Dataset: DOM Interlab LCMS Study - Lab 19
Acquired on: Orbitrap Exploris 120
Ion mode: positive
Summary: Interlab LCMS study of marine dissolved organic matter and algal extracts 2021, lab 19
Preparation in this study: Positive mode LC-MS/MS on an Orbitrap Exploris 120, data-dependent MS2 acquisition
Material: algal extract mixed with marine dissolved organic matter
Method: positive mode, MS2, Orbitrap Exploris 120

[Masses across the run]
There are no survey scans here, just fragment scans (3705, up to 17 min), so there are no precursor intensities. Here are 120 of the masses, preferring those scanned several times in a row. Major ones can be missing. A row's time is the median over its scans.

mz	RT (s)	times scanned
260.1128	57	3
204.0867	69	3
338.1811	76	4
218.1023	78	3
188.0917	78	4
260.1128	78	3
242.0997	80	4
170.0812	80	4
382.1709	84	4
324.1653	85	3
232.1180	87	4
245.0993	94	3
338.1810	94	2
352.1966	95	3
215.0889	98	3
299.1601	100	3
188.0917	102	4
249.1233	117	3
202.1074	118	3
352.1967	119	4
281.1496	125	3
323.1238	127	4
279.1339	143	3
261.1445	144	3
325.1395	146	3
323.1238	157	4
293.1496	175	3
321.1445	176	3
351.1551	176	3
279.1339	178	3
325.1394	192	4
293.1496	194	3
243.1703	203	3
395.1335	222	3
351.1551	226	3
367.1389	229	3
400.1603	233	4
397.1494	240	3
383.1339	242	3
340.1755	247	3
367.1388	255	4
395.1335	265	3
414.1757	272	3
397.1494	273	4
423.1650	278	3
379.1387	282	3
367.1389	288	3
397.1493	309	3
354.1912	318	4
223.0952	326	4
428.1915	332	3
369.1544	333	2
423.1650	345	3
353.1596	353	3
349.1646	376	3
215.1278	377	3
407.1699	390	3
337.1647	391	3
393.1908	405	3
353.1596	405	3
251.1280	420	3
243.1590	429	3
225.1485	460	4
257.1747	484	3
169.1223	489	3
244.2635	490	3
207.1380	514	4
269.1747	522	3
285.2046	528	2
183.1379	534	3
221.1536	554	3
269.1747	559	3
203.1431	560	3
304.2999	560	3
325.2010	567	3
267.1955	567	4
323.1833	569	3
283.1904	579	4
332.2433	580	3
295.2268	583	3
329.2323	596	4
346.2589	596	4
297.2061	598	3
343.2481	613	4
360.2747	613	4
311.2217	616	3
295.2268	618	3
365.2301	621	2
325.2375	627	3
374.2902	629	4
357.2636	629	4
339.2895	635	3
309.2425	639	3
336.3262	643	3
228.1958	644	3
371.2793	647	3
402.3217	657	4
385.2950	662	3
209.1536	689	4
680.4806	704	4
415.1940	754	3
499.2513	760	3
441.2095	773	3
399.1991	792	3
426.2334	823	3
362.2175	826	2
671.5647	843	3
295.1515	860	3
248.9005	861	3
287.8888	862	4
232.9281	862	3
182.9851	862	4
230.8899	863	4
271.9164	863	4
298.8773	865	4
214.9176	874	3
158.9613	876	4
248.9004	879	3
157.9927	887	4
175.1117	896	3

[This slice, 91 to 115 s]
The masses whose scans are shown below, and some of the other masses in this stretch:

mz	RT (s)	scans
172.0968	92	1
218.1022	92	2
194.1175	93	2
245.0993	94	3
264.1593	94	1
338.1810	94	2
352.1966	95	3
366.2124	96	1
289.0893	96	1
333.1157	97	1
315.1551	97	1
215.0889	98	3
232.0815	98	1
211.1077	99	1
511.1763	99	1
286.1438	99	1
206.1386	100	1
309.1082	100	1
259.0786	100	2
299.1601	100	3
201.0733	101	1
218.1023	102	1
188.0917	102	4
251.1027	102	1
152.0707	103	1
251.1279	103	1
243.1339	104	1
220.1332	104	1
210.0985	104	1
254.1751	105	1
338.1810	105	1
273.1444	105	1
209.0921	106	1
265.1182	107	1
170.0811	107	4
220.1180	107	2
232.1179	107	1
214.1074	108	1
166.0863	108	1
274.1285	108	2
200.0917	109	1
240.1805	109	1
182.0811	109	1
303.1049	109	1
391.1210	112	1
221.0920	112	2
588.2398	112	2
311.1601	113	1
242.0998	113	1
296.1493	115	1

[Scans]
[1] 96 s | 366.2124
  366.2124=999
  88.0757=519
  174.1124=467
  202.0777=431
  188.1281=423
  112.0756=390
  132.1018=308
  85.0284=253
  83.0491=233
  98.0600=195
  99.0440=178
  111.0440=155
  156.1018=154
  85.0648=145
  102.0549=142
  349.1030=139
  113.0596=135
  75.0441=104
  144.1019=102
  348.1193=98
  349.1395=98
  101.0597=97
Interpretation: C16H32NO8+; most likely C16H31NO8 as [M+H]+. No structure assigned.
Fragment ions: 366.2124 precursor | 188.1281 C9H18NO3+ | 174.1124 C8H16NO3+ | 156.1018 C8H14NO2+ | 144.1019 C7H14NO2+ | 132.1018 C6H14NO2+ | 113.0596 C6H9O2+ | 112.0756 C6H10NO+ | 111.0440 C6H7O2+ | 102.0549 C4H8NO2+ | 101.0597 C5H9O2+ | 99.0440 C5H7O2+ | 98.0600 C5H8NO+ | 88.0757 C4H10NO+ | 85.0648 C5H9O+ | 85.0284 C4H5O2+ | 83.0491 C5H7O+ | 75.0441 C3H7O2+

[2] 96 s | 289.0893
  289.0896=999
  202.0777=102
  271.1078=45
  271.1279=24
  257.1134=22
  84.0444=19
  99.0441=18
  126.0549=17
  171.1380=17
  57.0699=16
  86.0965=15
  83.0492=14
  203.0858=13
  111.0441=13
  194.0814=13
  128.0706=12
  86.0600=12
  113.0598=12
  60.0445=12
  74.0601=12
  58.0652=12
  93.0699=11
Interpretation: Small ions: 128.0706 C6H10NO2+, 126.0549 C6H8NO2+, 113.0598 C6H9O2+, 111.0441 C6H7O2+, 99.0441 C5H7O2+, 93.0699 C7H9+, 86.0965 C5H12N+, 86.0600 C4H8NO+, 84.0444 C4H6NO+, 83.0492 C5H7O+, 74.0601 C3H8NO+, 60.0445 C2H6NO+, 58.0652 C3H8N+, 57.0699 C4H9+. Often a marker: 84.0444 (glutamate or glutamine fragment); isomers are possible.

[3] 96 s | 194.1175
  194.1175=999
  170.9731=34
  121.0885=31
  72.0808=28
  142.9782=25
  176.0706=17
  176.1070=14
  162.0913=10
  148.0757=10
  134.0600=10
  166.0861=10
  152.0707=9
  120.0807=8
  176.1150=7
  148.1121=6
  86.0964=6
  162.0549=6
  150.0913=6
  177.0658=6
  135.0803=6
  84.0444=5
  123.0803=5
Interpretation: Composition C11H16NO2+; not identified further.
Fragment ions: 194.1175 precursor | 176.1070 C11H14NO+ | 166.0861 C9H12NO2+ | 162.0913 C10H12NO+ | 152.0707 C8H10NO2+ | 150.0913 C9H12NO+ | 148.1121 C10H14N+ | 148.0757 C9H10NO+ | 135.0803 C9H11O+ | 134.0600 C8H8NO+ | 120.0807 C8H10N+ | 86.0964 C5H12N+ | 84.0444 C4H6NO+ | 72.0808 C4H10N+

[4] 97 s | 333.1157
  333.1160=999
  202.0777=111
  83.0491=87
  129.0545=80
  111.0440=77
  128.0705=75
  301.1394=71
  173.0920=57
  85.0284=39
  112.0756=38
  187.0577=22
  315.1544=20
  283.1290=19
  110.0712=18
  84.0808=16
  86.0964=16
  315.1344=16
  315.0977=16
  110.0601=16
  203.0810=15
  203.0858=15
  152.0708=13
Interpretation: Mass differences fit C6H10O4 to 187.0577. Small ions: 173.0920 C7H13N2O3+, 152.0708 C8H10NO2+, 129.0545 C6H9O3+, 128.0705 C6H10NO2+, 112.0756 C6H10NO+, 111.0440 C6H7O2+, 110.0712 C5H8N3+, 110.0601 C6H8NO+, 86.0964 C5H12N+, 85.0284 C4H5O2+, 84.0808 C5H10N+, 83.0491 C5H7O+. Often a marker: 110.0712 (histidine immonium); isomers are possible.

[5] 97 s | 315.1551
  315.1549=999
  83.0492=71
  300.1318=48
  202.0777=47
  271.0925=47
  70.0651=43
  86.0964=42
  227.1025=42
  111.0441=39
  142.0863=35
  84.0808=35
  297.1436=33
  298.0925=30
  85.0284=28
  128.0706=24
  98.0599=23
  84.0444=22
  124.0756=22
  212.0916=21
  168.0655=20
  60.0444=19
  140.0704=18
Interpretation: Mass differences fit H2O to 297.1436. Small ions: 168.0655 C8H10NO3+, 142.0863 C7H12NO2+, 140.0704 C7H10NO2+, 128.0706 C6H10NO2+, 124.0756 C7H10NO+, 111.0441 C6H7O2+, 98.0599 C5H8NO+, 86.0964 C5H12N+, 85.0284 C4H5O2+, 84.0808 C5H10N+, 84.0444 C4H6NO+, 83.0492 C5H7O+, 70.0651 C4H8N+, 60.0444 C2H6NO+. Often a marker: 86.0964 (leucine or isoleucine immonium), 84.0808 (lysine or pipecolate immonium), 84.0444 (glutamate or glutamine fragment); isomers are possible.

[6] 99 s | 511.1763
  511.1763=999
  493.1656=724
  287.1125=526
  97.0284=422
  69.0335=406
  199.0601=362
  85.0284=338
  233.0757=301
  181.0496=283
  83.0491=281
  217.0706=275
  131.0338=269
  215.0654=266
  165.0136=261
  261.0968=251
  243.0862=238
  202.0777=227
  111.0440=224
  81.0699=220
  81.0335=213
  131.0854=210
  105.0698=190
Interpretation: Formula candidates: C21H36O10PS+ 0.10. Mass differences fit H2O to 493.1656. Small ions: 131.0854 C10H11+, 131.0338 C5H7O4+, 111.0440 C6H7O2+, 105.0698 C8H9+, 97.0284 C5H5O2+, 85.0284 C4H5O2+, 83.0491 C5H7O+, 81.0699 C6H9+, 81.0335 C5H5O+, 69.0335 C4H5O+.

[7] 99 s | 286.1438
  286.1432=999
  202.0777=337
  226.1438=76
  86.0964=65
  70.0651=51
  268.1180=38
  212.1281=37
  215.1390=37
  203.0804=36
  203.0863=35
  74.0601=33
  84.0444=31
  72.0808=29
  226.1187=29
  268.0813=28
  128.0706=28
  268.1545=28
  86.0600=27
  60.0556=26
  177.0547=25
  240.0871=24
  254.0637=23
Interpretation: C17H20NO3+; most likely C17H19NO3 as [M+H]+. No structure assigned.
Fragment ions: 286.1432 precursor | 203.0863 C16H11+ | 177.0547 C10H9O3+ | 128.0706 C6H10NO2+ | 86.0964 C5H12N+ | 86.0600 C4H8NO+ | 84.0444 C4H6NO+ | 74.0601 C3H8NO+ | 72.0808 C4H10N+ | 70.0651 C4H8N+

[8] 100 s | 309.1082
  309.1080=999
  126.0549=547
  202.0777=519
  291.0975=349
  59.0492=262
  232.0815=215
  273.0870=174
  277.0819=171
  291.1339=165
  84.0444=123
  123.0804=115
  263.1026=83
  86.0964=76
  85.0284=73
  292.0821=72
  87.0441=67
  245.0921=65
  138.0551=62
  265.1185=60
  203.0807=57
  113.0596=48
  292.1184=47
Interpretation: Composition C14H17N2O6+; not identified further.
Fragment ions: 309.1080 precursor | 292.0821 C14H14NO6+ | 291.0975 C14H15N2O5+ | 277.0819 C13H13N2O5+ | 273.0870 C14H13N2O4+ | 265.1185 C13H17N2O4+ | 263.1026 C13H15N2O4+ | 245.0921 C13H13N2O3+ | 232.0815 C9H14NO6+ | 138.0551 C7H8NO2+ | 126.0549 C6H8NO2+ | 113.0596 C6H9O2+ | 87.0441 C4H7O2+ | 86.0964 C5H12N+ | 85.0284 C4H5O2+ | 84.0444 C4H6NO+ | 59.0492 C3H7O+
Candidates for C14H16N2O6 [M+H]+, with the chance of each: Indicaxanthin, O=C([O-])C1=CC(=CC=[N+]2CCCC2C(=O)O)CC(C(=O)O)N1: 0.10 | something else: 0.90

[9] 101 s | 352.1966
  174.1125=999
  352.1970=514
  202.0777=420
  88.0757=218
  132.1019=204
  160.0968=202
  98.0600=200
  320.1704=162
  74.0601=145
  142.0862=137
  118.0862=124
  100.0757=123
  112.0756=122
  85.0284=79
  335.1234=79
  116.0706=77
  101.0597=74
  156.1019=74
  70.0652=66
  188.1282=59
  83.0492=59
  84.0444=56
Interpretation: C15H30NO8+; most likely C15H29NO8 as [M+H]+. No structure assigned.
Fragment ions: 352.1970 precursor | 320.1704 C14H26NO7+ | 188.1282 C9H18NO3+ | 174.1125 C8H16NO3+ | 160.0968 C7H14NO3+ | 156.1019 C8H14NO2+ | 142.0862 C7H12NO2+ | 132.1019 C6H14NO2+ | 118.0862 C5H12NO2+ | 116.0706 C5H10NO2+ | 112.0756 C6H10NO+ | 101.0597 C5H9O2+ | 100.0757 C5H10NO+ | 98.0600 C5H8NO+ | 88.0757 C4H10NO+ | 85.0284 C4H5O2+ | 84.0444 C4H6NO+ | 83.0492 C5H7O+ | 74.0601 C3H8NO+ | 70.0652 C4H8N+

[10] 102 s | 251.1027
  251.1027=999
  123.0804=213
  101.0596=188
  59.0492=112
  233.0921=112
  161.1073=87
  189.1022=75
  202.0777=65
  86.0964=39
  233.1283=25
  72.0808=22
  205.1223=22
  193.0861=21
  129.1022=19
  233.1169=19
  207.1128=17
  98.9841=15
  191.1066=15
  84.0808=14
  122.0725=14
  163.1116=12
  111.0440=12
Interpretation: Composition C12H15N2O4+; not identified further.
Fragment ions: 251.1027 precursor | 233.0921 C12H13N2O3+ | 207.1128 C11H15N2O2+ | 193.0861 C11H13O3+ | 189.1022 C11H13N2O+ | 161.1073 C10H13N2+ | 111.0440 C6H7O2+ | 101.0596 C5H9O2+ | 84.0808 C5H10N+ | 72.0808 C4H10N+ | 59.0492 C3H7O+

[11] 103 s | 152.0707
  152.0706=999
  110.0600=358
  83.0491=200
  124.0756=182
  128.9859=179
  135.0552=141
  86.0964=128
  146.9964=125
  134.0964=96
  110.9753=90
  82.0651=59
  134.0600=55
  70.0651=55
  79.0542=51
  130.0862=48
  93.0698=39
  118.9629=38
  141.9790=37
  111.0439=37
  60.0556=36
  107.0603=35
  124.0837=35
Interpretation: Composition C8H10NO2+; not identified further.
Fragment ions: 152.0706 precursor | 134.0600 C8H8NO+ | 124.0756 C7H10NO+ | 111.0439 C6H7O2+ | 110.0600 C6H8NO+ | 93.0698 C7H9+ | 83.0491 C5H7O+ | 82.0651 C5H8N+ | 79.0542 C6H7+ | 70.0651 C4H8N+

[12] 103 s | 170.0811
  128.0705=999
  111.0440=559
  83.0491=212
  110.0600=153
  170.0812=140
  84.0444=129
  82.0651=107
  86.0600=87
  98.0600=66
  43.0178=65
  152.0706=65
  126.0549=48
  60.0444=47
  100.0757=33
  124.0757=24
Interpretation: Composition C8H12NO3+; not identified further. Possibly formed in the source.
Fragment ions: 170.0812 precursor | 152.0706 C8H10NO2+ | 128.0705 C6H10NO2+ | 126.0549 C6H8NO2+ | 111.0440 C6H7O2+ | 110.0600 C6H8NO+ | 98.0600 C5H8NO+ | 86.0600 C4H8NO+ | 84.0444 C4H6NO+ | 83.0491 C5H7O+ | 82.0651 C5H8N+ | 60.0444 C2H6NO+ | 43.0178 C2H3O+

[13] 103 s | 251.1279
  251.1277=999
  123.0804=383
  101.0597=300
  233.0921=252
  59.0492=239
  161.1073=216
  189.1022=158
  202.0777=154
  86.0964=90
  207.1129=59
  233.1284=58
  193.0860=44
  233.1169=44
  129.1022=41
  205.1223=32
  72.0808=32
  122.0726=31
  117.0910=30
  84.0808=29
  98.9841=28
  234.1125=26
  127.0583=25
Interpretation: Mass differences fit H2O to 233.1169. Small ions: 161.1073 C10H13N2+, 129.1022 C6H13N2O+, 117.0910 C6H13O2+, 101.0597 C5H9O2+, 86.0964 C5H12N+, 84.0808 C5H10N+, 72.0808 C4H10N+, 59.0492 C3H7O+. Often a marker: 86.0964 (leucine or isoleucine immonium); isomers are possible.

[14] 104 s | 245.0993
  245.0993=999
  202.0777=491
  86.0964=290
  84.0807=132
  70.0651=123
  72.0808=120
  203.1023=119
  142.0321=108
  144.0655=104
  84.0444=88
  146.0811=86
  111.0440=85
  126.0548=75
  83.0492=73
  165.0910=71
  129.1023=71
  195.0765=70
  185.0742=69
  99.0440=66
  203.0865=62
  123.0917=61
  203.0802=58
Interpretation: Small ions: 129.1023 C6H13N2O+, 126.0548 C6H8NO2+, 86.0964 C5H12N+, 84.0807 C5H10N+, 84.0444 C4H6NO+, 83.0492 C5H7O+, 72.0808 C4H10N+, 70.0651 C4H8N+. Often a marker: 86.0964 (leucine or isoleucine immonium), 84.0807 (lysine or pipecolate immonium), 84.0444 (glutamate or glutamine fragment); isomers are possible.

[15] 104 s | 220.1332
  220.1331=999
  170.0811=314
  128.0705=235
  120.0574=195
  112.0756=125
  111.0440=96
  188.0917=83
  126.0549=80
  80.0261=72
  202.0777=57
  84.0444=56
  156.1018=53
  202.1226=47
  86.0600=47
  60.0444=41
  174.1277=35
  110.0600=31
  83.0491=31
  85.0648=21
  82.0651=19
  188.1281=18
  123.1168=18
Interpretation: C13H18NO2+; most likely C13H17NO2 as [M+H]+. No structure assigned.
Fragment ions: 220.1331 precursor | 202.1226 C13H16NO+ | 174.1277 C12H16N+ | 156.1018 C8H14NO2+ | 128.0705 C6H10NO2+ | 126.0549 C6H8NO2+ | 123.1168 C9H15+ | 120.0574 C8H8O+• | 112.0756 C6H10NO+ | 111.0440 C6H7O2+ | 110.0600 C6H8NO+ | 86.0600 C4H8NO+ | 85.0648 C5H9O+ | 84.0444 C4H6NO+ | 83.0491 C5H7O+ | 82.0651 C5H8N+ | 80.0261 C5H4O+• | 60.0444 C2H6NO+

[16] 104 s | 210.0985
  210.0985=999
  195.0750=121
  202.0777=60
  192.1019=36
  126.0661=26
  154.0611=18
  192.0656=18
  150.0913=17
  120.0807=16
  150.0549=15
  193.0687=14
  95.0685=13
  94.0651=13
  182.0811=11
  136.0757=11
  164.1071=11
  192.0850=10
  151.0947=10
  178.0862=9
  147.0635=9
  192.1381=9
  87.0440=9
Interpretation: C8H12N5O2+; most likely C8H11N5O2 as [M+H]+. No structure assigned.

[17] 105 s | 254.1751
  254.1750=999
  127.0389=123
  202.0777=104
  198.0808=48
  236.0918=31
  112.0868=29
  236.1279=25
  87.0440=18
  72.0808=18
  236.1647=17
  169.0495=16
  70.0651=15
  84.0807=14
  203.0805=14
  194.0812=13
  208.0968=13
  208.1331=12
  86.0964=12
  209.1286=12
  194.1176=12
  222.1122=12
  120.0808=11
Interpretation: Tentative composition C14H24NO3+.

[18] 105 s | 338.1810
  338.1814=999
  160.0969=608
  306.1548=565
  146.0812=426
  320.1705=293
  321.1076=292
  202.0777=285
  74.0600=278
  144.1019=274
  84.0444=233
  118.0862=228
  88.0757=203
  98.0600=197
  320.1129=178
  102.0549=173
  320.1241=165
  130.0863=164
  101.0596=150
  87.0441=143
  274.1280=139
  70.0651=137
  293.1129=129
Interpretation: Tentative composition C14H28NO8+.
Fragment ions: 338.1814 precursor | 320.1705 C14H26NO7+ | 306.1548 C13H24NO7+ | 274.1280 C12H20NO6+ | 160.0969 C7H14NO3+ | 146.0812 C6H12NO3+ | 144.1019 C7H14NO2+ | 130.0863 C6H12NO2+ | 118.0862 C5H12NO2+ | 102.0549 C4H8NO2+ | 101.0596 C5H9O2+ | 98.0600 C5H8NO+ | 88.0757 C4H10NO+ | 87.0441 C4H7O2+ | 84.0444 C4H6NO+ | 74.0600 C3H8NO+ | 70.0651 C4H8N+

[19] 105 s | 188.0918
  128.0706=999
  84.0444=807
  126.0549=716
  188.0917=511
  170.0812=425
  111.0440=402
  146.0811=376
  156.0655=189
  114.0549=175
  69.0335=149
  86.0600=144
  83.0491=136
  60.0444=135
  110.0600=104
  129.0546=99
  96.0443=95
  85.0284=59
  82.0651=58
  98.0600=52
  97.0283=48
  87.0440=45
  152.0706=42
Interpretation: Composition C8H14NO4+; not identified further. Class: Organooxygen compounds. Possibly formed in the source.
Fragment ions: 188.0917 precursor | 170.0812 C8H12NO3+ | 156.0655 C7H10NO3+ | 152.0706 C8H10NO2+ | 146.0811 C6H12NO3+ | 129.0546 C6H9O3+ | 128.0706 C6H10NO2+ | 126.0549 C6H8NO2+ | 114.0549 C5H8NO2+ | 111.0440 C6H7O2+ | 110.0600 C6H8NO+ | 98.0600 C5H8NO+ | 97.0283 C5H5O2+ | 96.0443 C5H6NO+ | 87.0440 C4H7O2+ | 86.0600 C4H8NO+ | 85.0284 C4H5O2+ | 84.0444 C4H6NO+ | 83.0491 C5H7O+ | 82.0651 C5H8N+ | 69.0335 C4H5O+ | 60.0444 C2H6NO+

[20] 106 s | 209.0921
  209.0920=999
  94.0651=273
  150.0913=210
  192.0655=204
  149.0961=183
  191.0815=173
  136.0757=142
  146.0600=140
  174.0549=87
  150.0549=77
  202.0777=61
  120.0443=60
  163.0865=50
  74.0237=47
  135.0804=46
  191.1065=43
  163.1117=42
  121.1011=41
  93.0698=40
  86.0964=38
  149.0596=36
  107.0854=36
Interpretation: Tentatively Kynurenine, Nc1ccccc1C(=O)CC(N)C(=O)O or a related isomer (C10H12N2O3, [M+H]+).
Fragment ions: 209.0920 precursor | 192.0655 C10H10NO3+ | 191.0815 C10H11N2O2+ | 174.0549 C10H8NO2+ | 163.0865 C9H11N2O+ | 150.0913 C9H12NO+ | 150.0549 C8H8NO2+ | 149.0596 C9H9O2+ | 146.0600 C9H8NO+ | 136.0757 C8H10NO+ | 135.0804 C9H11O+ | 120.0443 C7H6NO+ | 107.0854 C8H11+ | 94.0651 C6H8N+ | 93.0698 C7H9+ | 74.0237 C2H4NO2+
Candidates for C10H12N2O3 [M+H]+, with the chance of each: Kynurenine, Nc1ccccc1C(=O)CC(N)C(=O)O: 0.31 | something else: 0.69

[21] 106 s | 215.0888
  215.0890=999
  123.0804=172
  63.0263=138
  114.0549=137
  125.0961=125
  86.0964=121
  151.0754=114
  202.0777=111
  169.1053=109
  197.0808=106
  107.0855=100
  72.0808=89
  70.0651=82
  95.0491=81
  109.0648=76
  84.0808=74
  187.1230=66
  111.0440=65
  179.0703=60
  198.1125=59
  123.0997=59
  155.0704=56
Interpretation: Small ions: 84.0808 C5H10N+, 72.0808 C4H10N+, 70.0651 C4H8N+. Often a marker: 84.0808 (lysine or pipecolate immonium), 70.0651 (proline immonium); isomers are possible.

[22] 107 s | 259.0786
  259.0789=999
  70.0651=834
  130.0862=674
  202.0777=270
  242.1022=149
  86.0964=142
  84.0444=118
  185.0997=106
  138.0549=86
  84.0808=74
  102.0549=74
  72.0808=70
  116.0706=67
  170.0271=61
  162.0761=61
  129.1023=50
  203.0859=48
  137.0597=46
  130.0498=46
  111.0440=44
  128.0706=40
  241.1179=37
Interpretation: Small ions: 138.0549 C7H8NO2+, 130.0498 C5H8NO3+, 116.0706 C5H10NO2+, 102.0549 C4H8NO2+, 84.0808 C5H10N+, 84.0444 C4H6NO+, 72.0808 C4H10N+, 70.0651 C4H8N+. Often a marker: 70.0651 (proline immonium); isomers are possible.

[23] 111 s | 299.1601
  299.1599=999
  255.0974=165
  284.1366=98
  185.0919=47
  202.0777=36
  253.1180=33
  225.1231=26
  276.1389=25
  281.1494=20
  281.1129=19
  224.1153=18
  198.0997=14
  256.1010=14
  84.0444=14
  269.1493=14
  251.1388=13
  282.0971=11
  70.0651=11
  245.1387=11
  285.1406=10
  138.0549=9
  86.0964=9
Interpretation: Composition C14H23N2O5+; not identified further.
Fragment ions: 299.1599 precursor | 284.1366 C13H20N2O5+• | 281.1494 C14H21N2O4+ | 269.1493 C13H21N2O4+ | 255.0974 C11H15N2O5+ | 253.1180 C12H17N2O4+ | 251.1388 C13H19N2O3+ | 245.1387 C12H21O5+ | 225.1231 C11H17N2O3+ | 224.1153 C11H16N2O3+• | 185.0919 C8H13N2O3+ | 138.0549 C7H8NO2+ | 86.0964 C5H12N+ | 84.0444 C4H6NO+ | 70.0651 C4H8N+

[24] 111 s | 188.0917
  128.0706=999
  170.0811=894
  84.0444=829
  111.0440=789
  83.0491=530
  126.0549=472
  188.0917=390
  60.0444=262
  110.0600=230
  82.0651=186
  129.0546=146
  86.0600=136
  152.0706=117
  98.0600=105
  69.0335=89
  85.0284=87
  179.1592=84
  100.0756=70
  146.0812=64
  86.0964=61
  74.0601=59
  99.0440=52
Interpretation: Composition C8H14NO4+; not identified further. Class: Organooxygen compounds. Possibly formed in the source.
Fragment ions: 188.0917 precursor | 170.0811 C8H12NO3+ | 152.0706 C8H10NO2+ | 146.0812 C6H12NO3+ | 129.0546 C6H9O3+ | 128.0706 C6H10NO2+ | 126.0549 C6H8NO2+ | 111.0440 C6H7O2+ | 110.0600 C6H8NO+ | 100.0756 C5H10NO+ | 99.0440 C5H7O2+ | 98.0600 C5H8NO+ | 86.0964 C5H12N+ | 86.0600 C4H8NO+ | 85.0284 C4H5O2+ | 84.0444 C4H6NO+ | 83.0491 C5H7O+ | 82.0651 C5H8N+ | 74.0601 C3H8NO+ | 69.0335 C4H5O+ | 60.0444 C2H6NO+

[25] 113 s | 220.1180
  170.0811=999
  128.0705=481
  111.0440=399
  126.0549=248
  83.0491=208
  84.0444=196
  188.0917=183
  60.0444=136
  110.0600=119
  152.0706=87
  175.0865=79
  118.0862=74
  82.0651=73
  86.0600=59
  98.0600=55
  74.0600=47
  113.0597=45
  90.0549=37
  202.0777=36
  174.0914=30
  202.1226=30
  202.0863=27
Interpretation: C9H18NO5+; most likely C9H17NO5 as [M+H]+. No structure assigned. Class: Organooxygen compounds.
Fragment ions: 188.0917 C8H14NO4+ | 170.0811 C8H12NO3+ | 152.0706 C8H10NO2+ | 128.0705 C6H10NO2+ | 126.0549 C6H8NO2+ | 118.0862 C5H12NO2+ | 113.0597 C6H9O2+ | 111.0440 C6H7O2+ | 110.0600 C6H8NO+ | 98.0600 C5H8NO+ | 86.0600 C4H8NO+ | 84.0444 C4H6NO+ | 83.0491 C5H7O+ | 82.0651 C5H8N+ | 74.0600 C3H8NO+ | 60.0444 C2H6NO+

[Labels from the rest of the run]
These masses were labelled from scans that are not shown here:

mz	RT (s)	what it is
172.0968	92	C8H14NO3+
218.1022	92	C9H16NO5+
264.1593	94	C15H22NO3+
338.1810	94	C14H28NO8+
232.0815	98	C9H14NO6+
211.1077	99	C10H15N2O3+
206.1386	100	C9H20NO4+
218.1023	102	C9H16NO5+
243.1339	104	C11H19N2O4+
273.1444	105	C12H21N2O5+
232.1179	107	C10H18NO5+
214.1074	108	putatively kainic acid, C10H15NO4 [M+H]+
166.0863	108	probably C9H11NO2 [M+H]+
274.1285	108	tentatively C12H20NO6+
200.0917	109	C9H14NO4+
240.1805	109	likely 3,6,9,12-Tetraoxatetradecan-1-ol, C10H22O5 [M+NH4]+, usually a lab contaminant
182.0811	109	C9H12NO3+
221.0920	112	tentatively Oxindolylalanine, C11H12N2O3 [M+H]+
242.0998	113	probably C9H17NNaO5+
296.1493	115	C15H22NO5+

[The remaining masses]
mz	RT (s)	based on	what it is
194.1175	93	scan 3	C11H16NO2+
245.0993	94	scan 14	unlabelled
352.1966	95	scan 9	probably C15H29NO8 [M+H]+
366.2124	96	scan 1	probably C16H31NO8 [M+H]+
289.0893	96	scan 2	unlabelled
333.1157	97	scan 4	unlabelled
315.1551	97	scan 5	unlabelled
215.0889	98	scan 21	unlabelled
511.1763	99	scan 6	unlabelled
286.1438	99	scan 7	probably C17H19NO3 [M+H]+
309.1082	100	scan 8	C14H17N2O6+
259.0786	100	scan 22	unlabelled
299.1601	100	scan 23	C14H23N2O5+
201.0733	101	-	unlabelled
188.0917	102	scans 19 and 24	C8H14NO4+
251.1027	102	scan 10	C12H15N2O4+
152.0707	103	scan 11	C8H10NO2+
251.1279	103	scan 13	unlabelled
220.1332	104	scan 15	probably C13H17NO2 [M+H]+
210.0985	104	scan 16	probably C8H11N5O2 [M+H]+
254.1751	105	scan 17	tentatively C14H24NO3+
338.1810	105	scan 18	tentatively C14H28NO8+
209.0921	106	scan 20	tentatively Kynurenine or an isomer, C10H12N2O3 [M+H]+
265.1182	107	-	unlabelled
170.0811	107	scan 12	C8H12NO3+
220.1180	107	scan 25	probably C9H17NO5 [M+H]+
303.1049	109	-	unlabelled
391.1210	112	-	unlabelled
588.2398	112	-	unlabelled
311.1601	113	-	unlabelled